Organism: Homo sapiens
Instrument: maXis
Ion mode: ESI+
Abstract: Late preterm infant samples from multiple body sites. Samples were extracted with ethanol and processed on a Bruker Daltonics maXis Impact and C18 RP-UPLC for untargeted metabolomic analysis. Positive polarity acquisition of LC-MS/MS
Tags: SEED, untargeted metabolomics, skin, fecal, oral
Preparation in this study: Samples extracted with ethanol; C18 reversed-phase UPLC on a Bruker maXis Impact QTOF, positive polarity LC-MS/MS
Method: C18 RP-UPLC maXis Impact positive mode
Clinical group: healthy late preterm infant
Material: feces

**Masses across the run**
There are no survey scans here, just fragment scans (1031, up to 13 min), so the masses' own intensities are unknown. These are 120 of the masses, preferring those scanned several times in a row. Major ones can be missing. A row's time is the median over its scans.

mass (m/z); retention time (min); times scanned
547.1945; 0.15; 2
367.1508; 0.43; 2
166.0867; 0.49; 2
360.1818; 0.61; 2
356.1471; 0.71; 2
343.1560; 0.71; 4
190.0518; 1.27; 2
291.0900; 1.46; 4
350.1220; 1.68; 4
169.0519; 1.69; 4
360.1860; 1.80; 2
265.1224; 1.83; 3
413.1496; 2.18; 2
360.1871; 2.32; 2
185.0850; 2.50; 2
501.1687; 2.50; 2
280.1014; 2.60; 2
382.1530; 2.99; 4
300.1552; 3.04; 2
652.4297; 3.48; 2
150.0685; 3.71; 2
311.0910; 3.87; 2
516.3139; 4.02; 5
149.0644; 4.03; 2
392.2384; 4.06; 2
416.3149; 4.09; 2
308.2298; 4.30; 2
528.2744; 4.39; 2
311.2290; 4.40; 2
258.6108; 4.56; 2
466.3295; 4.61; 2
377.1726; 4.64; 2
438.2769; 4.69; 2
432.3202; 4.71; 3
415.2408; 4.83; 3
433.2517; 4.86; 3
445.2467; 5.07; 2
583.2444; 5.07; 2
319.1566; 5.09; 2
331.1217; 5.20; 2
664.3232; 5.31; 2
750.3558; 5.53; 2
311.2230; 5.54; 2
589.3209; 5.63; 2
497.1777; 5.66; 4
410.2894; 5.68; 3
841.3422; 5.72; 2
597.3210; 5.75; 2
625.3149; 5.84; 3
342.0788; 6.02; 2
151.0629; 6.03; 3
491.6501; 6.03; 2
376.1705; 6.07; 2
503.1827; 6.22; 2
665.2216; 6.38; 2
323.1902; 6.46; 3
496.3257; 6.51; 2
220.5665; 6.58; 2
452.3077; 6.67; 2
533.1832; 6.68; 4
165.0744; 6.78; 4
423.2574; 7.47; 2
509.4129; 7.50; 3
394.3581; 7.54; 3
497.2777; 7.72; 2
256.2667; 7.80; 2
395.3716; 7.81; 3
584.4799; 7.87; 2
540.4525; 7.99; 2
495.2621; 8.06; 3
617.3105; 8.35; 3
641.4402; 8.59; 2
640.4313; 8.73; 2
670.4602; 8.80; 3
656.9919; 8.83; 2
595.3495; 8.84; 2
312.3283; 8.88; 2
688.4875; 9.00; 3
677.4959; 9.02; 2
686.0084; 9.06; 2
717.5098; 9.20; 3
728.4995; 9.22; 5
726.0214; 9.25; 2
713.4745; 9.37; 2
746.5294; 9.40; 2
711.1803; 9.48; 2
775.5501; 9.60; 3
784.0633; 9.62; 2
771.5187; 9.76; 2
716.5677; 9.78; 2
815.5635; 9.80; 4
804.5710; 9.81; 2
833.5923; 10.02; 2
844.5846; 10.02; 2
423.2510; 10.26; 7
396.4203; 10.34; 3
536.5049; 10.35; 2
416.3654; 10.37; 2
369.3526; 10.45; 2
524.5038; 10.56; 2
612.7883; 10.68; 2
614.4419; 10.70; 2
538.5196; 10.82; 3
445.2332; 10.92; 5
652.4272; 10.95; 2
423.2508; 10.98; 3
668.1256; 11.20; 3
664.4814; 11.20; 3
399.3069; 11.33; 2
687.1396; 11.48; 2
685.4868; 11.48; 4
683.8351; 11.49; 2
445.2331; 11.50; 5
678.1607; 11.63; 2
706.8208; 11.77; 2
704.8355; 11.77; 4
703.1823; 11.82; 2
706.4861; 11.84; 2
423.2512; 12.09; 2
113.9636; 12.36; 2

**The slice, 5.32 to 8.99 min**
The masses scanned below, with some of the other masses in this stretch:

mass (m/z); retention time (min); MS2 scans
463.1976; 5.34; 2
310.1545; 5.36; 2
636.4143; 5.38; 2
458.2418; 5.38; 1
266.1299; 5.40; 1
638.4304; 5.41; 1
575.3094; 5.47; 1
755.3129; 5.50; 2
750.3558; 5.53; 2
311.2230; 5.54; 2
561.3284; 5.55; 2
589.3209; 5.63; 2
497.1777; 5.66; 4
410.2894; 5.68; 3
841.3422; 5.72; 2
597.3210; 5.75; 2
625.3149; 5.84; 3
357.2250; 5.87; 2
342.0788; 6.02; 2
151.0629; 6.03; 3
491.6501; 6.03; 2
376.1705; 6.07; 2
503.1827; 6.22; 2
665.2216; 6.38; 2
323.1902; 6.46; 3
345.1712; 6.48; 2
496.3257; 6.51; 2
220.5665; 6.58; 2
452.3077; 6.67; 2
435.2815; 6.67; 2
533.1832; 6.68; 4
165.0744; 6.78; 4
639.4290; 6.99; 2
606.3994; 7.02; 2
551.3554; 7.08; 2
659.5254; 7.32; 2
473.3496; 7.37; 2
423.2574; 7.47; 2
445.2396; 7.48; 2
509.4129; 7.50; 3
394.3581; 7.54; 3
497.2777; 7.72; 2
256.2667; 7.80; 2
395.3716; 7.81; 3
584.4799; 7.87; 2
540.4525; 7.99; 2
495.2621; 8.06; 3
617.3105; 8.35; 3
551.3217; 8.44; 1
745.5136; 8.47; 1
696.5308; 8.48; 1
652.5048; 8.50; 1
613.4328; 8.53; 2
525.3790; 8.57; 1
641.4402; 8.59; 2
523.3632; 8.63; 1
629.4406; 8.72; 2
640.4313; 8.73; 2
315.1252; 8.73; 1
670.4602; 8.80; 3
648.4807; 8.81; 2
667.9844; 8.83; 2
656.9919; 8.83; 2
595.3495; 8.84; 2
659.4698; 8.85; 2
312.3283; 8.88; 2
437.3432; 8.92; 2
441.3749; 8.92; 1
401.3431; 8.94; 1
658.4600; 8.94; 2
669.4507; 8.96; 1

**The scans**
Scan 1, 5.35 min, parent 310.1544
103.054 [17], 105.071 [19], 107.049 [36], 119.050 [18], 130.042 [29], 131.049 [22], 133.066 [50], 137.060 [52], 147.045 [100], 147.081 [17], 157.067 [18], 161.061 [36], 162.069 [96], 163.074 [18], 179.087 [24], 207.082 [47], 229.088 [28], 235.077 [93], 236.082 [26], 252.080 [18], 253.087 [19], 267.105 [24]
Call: By mass alone: 105.071 C8H9+. Formula candidates: C18H20N3O2+ 0.19.

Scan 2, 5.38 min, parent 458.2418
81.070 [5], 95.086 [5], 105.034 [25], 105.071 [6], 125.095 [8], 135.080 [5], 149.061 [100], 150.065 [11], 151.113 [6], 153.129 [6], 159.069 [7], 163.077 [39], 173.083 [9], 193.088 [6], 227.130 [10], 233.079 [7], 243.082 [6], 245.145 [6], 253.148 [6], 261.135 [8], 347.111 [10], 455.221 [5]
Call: Ion C22H36NO9+, likely [M+NH4]+ of C22H32O9; structure open. Likely class: Benzene and substituted derivatives. A better scan would help confirm this.
Peak formulas, by exact mass: 261.135: C12H21O6+; 243.082: C18H11O+; 233.079: C13H13O4+; 227.130: C12H19O4+; 193.088: C11H13O3+; 173.083: C8H13O4+; 163.077: C10H11O2+; 153.129: C10H17O+; 151.113: C10H15O+; 149.061: C9H9O2+; 135.080: C9H11O+; 125.095: C8H13O+; 105.071: C8H9+; 105.034: C7H5O+; 95.086: C7H11+; 81.070: C6H9+

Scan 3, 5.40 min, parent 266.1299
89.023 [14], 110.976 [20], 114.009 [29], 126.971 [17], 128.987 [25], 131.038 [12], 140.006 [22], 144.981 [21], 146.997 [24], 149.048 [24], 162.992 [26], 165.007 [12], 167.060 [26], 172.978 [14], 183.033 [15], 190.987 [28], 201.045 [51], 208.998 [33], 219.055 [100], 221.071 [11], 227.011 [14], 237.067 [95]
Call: Mass differences fit C2H7N to 221.071.

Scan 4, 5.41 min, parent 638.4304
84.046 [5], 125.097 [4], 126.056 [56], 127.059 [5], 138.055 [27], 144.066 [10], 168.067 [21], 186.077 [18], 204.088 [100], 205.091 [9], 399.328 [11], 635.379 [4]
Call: Ion C35H60NO9+, likely [M+H]+ of C35H59NO9; structure open.
Peak formulas, by exact mass: 399.328: C27H43O2+; 204.088: C8H14NO5+; 186.077: C8H12NO4+; 168.067: C8H10NO3+; 144.066: C6H10NO3+; 138.055: C7H8NO2+; 126.056: C6H8NO2+; 125.097: C8H13O+; 84.046: C4H6NO+
Candidates for C35H59NO9 [M+H]+, with the chance of each: CC(=O)NC1C(OC2CC3CC(O)CCC3(C)C3CCC4(C)C(C(C)CCCC(C)C(=O)O)CCC4C23)OC(CO)C(O)C1O (in silico) (9%); CC(=O)NC1C(OC2CCC3(C)C(C2)CC(O)C2C3CCC3(C)C(C(C)CCCC(C)C(=O)O)CCC23)OC(CO)C(O)C1O (in silico) (3%); not listed (88%)

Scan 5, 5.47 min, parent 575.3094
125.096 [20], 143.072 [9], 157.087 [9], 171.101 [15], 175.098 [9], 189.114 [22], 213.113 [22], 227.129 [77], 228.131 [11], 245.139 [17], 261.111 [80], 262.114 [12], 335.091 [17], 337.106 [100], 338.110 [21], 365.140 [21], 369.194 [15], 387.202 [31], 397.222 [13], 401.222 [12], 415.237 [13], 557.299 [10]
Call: Best ion formula, uncertain: C28H47O12+. A better scan would help confirm this.
Peak formulas, by exact mass: 557.299: C28H45O11+ loss of H2O; 415.237: C21H35O8+; 401.222: C20H33O8+; 397.222: C21H33O7+; 387.202: C19H31O8+; 369.194: C19H29O7+; 261.111: C15H17O4+; 245.139: C12H21O5+; 227.129: C12H19O4+; 213.113: C11H17O4+; 189.114: C9H17O4+; 175.098: C8H15O4+; 171.101: C9H15O3+; 157.087: C8H13O3+; 143.072: C7H11O3+; 125.096: C8H13O+

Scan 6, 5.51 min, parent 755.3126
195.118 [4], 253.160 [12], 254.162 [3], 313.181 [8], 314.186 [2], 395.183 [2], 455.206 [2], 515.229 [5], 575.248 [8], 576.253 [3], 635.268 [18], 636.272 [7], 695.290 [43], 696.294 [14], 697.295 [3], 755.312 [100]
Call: Mass differences fit C2H4O2 to 695.290, C6H12O6 to 575.248.

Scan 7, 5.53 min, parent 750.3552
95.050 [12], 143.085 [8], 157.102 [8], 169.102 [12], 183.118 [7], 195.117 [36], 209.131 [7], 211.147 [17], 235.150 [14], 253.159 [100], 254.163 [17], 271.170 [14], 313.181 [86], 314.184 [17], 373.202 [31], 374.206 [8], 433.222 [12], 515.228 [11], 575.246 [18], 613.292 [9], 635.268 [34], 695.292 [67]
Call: By mass alone: 157.102 C12H13+.

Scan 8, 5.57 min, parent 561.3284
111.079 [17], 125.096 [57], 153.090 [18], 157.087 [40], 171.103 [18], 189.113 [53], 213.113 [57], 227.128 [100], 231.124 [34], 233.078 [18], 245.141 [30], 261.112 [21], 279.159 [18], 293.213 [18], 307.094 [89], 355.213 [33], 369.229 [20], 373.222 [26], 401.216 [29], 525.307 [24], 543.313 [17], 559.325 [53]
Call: Best ion formula, uncertain: C28H49O11+.
Peak formulas, by exact mass: 543.313: C28H47O10+ loss of H2O; 525.307: C28H45O9+ loss of 2 H2O; 401.216: C20H33O8+; 373.222: C19H33O7+; 369.229: C20H33O6+; 355.213: C19H31O6+; 293.213: C18H29O3+; 279.159: C16H23O4+; 261.112: C15H17O4+; 245.141: C12H21O5+; 231.124: C11H19O5+; 227.128: C12H19O4+; 213.113: C11H17O4+; 189.113: C9H17O4+; 171.103: C9H15O3+; 157.087: C8H13O3+; 153.090: C9H13O2+; 125.096: C8H13O+

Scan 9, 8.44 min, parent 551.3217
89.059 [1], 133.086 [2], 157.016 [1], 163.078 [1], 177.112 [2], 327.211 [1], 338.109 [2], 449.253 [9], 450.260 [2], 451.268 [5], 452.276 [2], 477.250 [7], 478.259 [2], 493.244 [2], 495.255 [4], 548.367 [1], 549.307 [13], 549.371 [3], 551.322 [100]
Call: Ion C28H48NaO9+, likely [M+Na]+ of C28H48O9; structure open. Another ion of the same compound would help confirm this.
Peak formulas, by exact mass: 551.322: precursor; 495.255: C24H40NaO9+ loss of C4H8; 493.244: C24H38NaO9+ loss of C4H10; 477.250: C24H38NaO8+ loss of C4H10O; 177.112: C8H17O4+; 133.086: C6H13O3+; 89.059: C4H9O2+

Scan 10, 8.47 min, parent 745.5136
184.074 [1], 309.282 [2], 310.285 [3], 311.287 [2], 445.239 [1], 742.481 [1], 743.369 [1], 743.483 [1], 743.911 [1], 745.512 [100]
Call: Ion C38H74NaO12+, likely [M+Na]+ of C38H74O12; structure open. Another ion of the same compound would help confirm this.
Peak formulas, by exact mass: 745.512: precursor; 445.239: C20H38NaO9+; 309.282: C20H37O2+

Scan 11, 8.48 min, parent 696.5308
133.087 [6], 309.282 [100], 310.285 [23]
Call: Tentatively CCCCCCCCC=CCCCCCCCC(=O)OCCOCCOCCOCCOCCOCCOCCOCCOCCO or a related isomer (C36H70O11, [M+NH4]+).
Peak formulas, by exact mass: 309.282: C20H37O2+; 133.087: C6H13O3+

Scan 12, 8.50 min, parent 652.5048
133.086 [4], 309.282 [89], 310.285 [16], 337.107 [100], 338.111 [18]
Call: The ion is C34H70NO10+.

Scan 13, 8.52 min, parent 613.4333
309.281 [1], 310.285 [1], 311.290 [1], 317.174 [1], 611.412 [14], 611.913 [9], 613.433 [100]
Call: Best ion formula, uncertain: C32H62NaO9+. Another ion of the same compound would help confirm this.

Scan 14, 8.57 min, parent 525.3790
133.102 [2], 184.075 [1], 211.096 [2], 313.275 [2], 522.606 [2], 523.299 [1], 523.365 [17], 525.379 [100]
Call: Ion C28H54NaO7+, likely [M+Na]+ of C28H54O7; structure open.

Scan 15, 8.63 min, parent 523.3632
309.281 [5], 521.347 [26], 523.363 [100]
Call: Best ion formula, uncertain: C28H52NaO7+. A better scan would help confirm this.

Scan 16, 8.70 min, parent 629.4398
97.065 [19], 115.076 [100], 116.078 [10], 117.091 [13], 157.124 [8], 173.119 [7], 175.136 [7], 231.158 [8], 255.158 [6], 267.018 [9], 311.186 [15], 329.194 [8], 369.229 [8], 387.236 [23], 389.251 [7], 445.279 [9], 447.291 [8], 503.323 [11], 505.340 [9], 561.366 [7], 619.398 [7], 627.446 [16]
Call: Ion C36H62NaO7+, likely [M+Na]+ of C36H62O7; structure open. A better scan would help confirm this.
Peak formulas, by exact mass: 231.158: C12H23O4+; 157.124: C9H17O2+; 117.091: C6H13O2+; 115.076: C6H11O2+; 97.065: C6H9O+

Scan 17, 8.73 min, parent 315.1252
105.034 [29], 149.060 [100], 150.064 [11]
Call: [M+H]+ of C18H18O5; probably Diethylene glycol dibenzoate, O=C(OCCOCCOC(=O)c1ccccc1)c1ccccc1 or a near isomer.
Peak formulas, by exact mass: 149.060: C9H9O2+; 105.034: C7H5O+
Candidates for C18H18O5 [M+H]+, with the chance of each: Diethylene glycol dibenzoate, O=C(OCCOCCOC(=O)c1ccccc1)c1ccccc1 (42%); not listed (58%)

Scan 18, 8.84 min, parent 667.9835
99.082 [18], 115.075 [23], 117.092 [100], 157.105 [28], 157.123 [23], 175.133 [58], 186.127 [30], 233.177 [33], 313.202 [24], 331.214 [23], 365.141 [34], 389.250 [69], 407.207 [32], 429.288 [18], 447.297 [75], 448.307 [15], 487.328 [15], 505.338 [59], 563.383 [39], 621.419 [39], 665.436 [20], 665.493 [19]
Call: By mass alone: 99.082 C6H11O+.

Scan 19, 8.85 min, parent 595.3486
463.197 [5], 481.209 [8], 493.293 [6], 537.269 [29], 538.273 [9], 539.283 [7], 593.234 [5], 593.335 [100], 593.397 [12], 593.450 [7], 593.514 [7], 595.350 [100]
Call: Formula candidates: C30H52NaO10+ 0.08.

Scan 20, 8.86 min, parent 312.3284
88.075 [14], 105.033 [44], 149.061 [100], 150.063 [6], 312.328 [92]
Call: The ion is C20H42NO+. A better scan would help confirm this.

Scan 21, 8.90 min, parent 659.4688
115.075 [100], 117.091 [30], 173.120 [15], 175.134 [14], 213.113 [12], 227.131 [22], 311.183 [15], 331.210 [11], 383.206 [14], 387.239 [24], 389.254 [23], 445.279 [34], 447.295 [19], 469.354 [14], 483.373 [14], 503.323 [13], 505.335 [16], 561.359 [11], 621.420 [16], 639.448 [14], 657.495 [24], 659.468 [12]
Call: Best ion formula, uncertain: C34H68NaO10+. Another ion of the same compound would help confirm this.
Peak formulas, by exact mass: 659.468: precursor; 561.359: C27H54NaO10+ loss of C7H14; 503.323: C24H48NaO9+; 469.354: C25H50NaO6+; 445.279: C21H42NaO8+; 387.239: C18H36NaO7+; 213.113: C11H17O4+; 175.134: C9H19O3+; 117.091: C6H13O2+; 115.075: C6H11O2+

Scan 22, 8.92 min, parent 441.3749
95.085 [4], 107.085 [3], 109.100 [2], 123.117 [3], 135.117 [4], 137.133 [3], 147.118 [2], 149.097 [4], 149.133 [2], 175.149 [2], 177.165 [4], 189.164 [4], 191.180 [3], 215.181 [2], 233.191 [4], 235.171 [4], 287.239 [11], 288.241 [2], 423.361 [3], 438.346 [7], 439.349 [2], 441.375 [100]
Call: Ion C30H49O2+, likely [M+H]+ of C30H48O2; structure open. Likely class: Prenol lipids.
Peak formulas, by exact mass: 441.375: precursor; 423.361: C30H47O+ loss of H2O; 287.239: C20H31O+; 235.171: C15H23O2+; 233.191: C16H25O+; 215.181: C16H23+; 191.180: C14H23+; 189.164: C14H21+; 177.165: C13H21+; 175.149: C13H19+; 149.133: C11H17+; 149.097: C10H13O+; 147.118: C11H15+; 137.133: C10H17+; 135.117: C10H15+; 123.117: C9H15+; 109.100: C8H13+; 107.085: C8H11+; 95.085: C7H11+

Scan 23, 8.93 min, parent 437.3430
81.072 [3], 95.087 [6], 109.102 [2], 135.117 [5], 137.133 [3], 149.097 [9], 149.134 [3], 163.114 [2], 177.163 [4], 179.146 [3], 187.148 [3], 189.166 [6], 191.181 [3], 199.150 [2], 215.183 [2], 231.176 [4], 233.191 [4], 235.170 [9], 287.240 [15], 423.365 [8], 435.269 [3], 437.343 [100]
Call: Best ion formula, uncertain: C30H45O2+.
Peak formulas, by exact mass: 437.343: precursor; 287.240: C20H31O+; 235.170: C15H23O2+; 233.191: C16H25O+; 231.176: C16H23O+; 199.150: C15H19+; 191.181: C14H23+; 189.166: C14H21+; 187.148: C14H19+; 177.163: C13H21+; 149.134: C11H17+; 149.097: C10H13O+; 137.133: C10H17+; 135.117: C10H15+; 109.102: C8H13+; 95.087: C7H11+

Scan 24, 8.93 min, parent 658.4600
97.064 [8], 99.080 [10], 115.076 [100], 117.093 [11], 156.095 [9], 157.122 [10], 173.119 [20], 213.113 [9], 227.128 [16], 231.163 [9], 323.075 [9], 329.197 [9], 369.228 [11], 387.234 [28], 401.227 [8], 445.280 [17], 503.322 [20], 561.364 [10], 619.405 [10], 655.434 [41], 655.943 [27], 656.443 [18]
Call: No annotation.

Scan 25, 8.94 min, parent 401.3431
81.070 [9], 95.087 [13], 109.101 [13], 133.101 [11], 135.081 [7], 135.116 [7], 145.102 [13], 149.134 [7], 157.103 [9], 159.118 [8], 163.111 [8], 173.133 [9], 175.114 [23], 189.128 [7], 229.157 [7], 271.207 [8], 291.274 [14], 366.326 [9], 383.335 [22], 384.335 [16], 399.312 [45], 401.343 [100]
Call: Ion C27H45O2+, likely [M+H]+ of C27H44O2; structure open. A better scan would help confirm this.
Peak formulas, by exact mass: 401.343: precursor; 383.335: C27H43O+ loss of H2O; 271.207: C19H27O+; 229.157: C16H21O+; 189.128: C13H17O+; 175.114: C12H15O+; 173.133: C13H17+; 163.111: C11H15O+; 159.118: C12H15+; 149.134: C11H17+; 145.102: C11H13+; 135.116: C10H15+; 135.081: C9H11O+; 133.101: C10H13+; 109.101: C8H13+; 95.087: C7H11+; 81.070: C6H9+
Candidates for C27H44O2 [M+H]+, with the chance of each: 7-Oxocholesterol, CC(C)CCCC(C)C1CCC2C3C(=O)C=C4CC(O)CCC4(C)C3CCC12C (43%); 5.alpha.Cholest-7-ene-3.beta.ol-6-one, CC(C)CCCC(C)C1CCC2C3=CC(=O)C4CC(O)CCC4(C)C3CCC21C (14%); alfacalcidol, C=C1C(=CC=C2CCCC3(C)C2CCC3C(C)CCCC(C)C)CC(O)CC1O (8%); CCCCCCCCC1CCC2C3C(=O)C=C4CC(O)CCC4(C)C3CCC12C (5%); CC(C)CCCC(C)C1CCC2C3CC(=O)C4C(=O)CCCC4(C)C3CCC12C (5%); not listed (25%)

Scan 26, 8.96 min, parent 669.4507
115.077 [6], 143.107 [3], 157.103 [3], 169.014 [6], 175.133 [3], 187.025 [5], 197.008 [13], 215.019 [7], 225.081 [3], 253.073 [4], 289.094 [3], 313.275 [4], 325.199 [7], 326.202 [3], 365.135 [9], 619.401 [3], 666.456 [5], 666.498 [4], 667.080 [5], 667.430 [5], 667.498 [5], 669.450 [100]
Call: Best ion formula, uncertain: C35H67NaO8P+. Another ion of the same compound would help confirm this.

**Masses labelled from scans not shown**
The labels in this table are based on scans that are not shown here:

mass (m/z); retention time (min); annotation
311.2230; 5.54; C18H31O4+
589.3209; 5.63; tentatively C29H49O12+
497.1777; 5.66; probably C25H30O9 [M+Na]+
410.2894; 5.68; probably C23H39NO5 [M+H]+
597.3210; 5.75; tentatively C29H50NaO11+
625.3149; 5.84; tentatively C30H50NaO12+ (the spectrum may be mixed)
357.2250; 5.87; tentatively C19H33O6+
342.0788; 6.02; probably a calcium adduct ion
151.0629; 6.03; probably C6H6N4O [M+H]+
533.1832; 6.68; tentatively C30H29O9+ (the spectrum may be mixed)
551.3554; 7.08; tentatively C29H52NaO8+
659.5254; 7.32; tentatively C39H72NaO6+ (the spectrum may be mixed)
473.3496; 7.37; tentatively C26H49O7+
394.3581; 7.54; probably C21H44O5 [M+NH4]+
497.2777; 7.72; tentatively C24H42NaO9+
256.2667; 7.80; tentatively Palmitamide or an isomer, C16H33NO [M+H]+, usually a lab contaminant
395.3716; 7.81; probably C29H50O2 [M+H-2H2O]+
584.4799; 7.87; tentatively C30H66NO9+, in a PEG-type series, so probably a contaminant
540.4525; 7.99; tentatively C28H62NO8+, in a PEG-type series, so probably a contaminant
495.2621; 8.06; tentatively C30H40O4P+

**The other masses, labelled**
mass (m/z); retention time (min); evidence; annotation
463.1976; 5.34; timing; probably [M+Na]+ of the molecule that gives 458.2418 (C22H32O9)
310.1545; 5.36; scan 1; unknown
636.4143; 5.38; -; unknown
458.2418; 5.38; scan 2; probably C22H32O9 [M+NH4]+
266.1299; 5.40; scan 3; unknown
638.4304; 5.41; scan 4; probably C35H59NO9 [M+H]+
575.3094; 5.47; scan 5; tentatively C28H47O12+
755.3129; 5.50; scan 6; unknown
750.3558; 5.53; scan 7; unknown
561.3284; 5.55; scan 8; tentatively C28H49O11+
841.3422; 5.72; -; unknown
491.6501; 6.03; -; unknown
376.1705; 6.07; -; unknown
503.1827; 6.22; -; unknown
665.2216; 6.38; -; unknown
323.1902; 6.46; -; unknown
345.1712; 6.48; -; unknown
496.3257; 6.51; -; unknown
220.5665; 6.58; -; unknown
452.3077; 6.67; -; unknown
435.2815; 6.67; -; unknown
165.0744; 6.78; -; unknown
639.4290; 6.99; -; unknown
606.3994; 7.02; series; probably an ethoxylated polymer, in a series with steps of C2H4O
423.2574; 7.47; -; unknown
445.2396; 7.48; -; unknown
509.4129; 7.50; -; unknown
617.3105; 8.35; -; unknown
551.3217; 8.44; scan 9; probably C28H48O9 [M+Na]+
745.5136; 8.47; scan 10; probably C38H74O12 [M+Na]+
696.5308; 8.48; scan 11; tentatively CCCCCCCCC=CCCCCCCCC(=O)OCCOCCOCCOCCOCCOCCOCCOCCOCCO or an isomer, C36H70O11 [M+NH4]+, usually a lab contaminant
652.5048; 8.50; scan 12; probably C34H70NO10+
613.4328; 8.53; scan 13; tentatively C32H62NaO9+
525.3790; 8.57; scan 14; probably C28H54O7 [M+Na]+
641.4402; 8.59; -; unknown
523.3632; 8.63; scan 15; tentatively C28H52NaO7+
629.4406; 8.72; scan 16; probably C36H62O7 [M+Na]+
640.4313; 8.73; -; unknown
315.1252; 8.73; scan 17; likely Diethylene glycol dibenzoate or an isomer, C18H18O5 [M+H]+, usually a lab contaminant
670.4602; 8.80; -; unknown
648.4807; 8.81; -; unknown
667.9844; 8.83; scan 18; unknown
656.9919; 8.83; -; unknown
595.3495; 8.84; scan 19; unknown
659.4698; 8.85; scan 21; tentatively C34H68NaO10+
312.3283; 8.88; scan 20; probably C20H42NO+
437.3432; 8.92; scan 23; tentatively C30H45O2+
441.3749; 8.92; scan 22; probably C30H48O2 [M+H]+
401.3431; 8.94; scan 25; probably C27H44O2 [M+H]+
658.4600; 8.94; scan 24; unknown
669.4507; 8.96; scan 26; tentatively C35H67NaO8P+

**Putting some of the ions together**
- At 5.38 min, 2 masses probably come from one molecule, C22H32O9: 458.2418 [M+NH4]+ and 463.1976 [M+Na]+.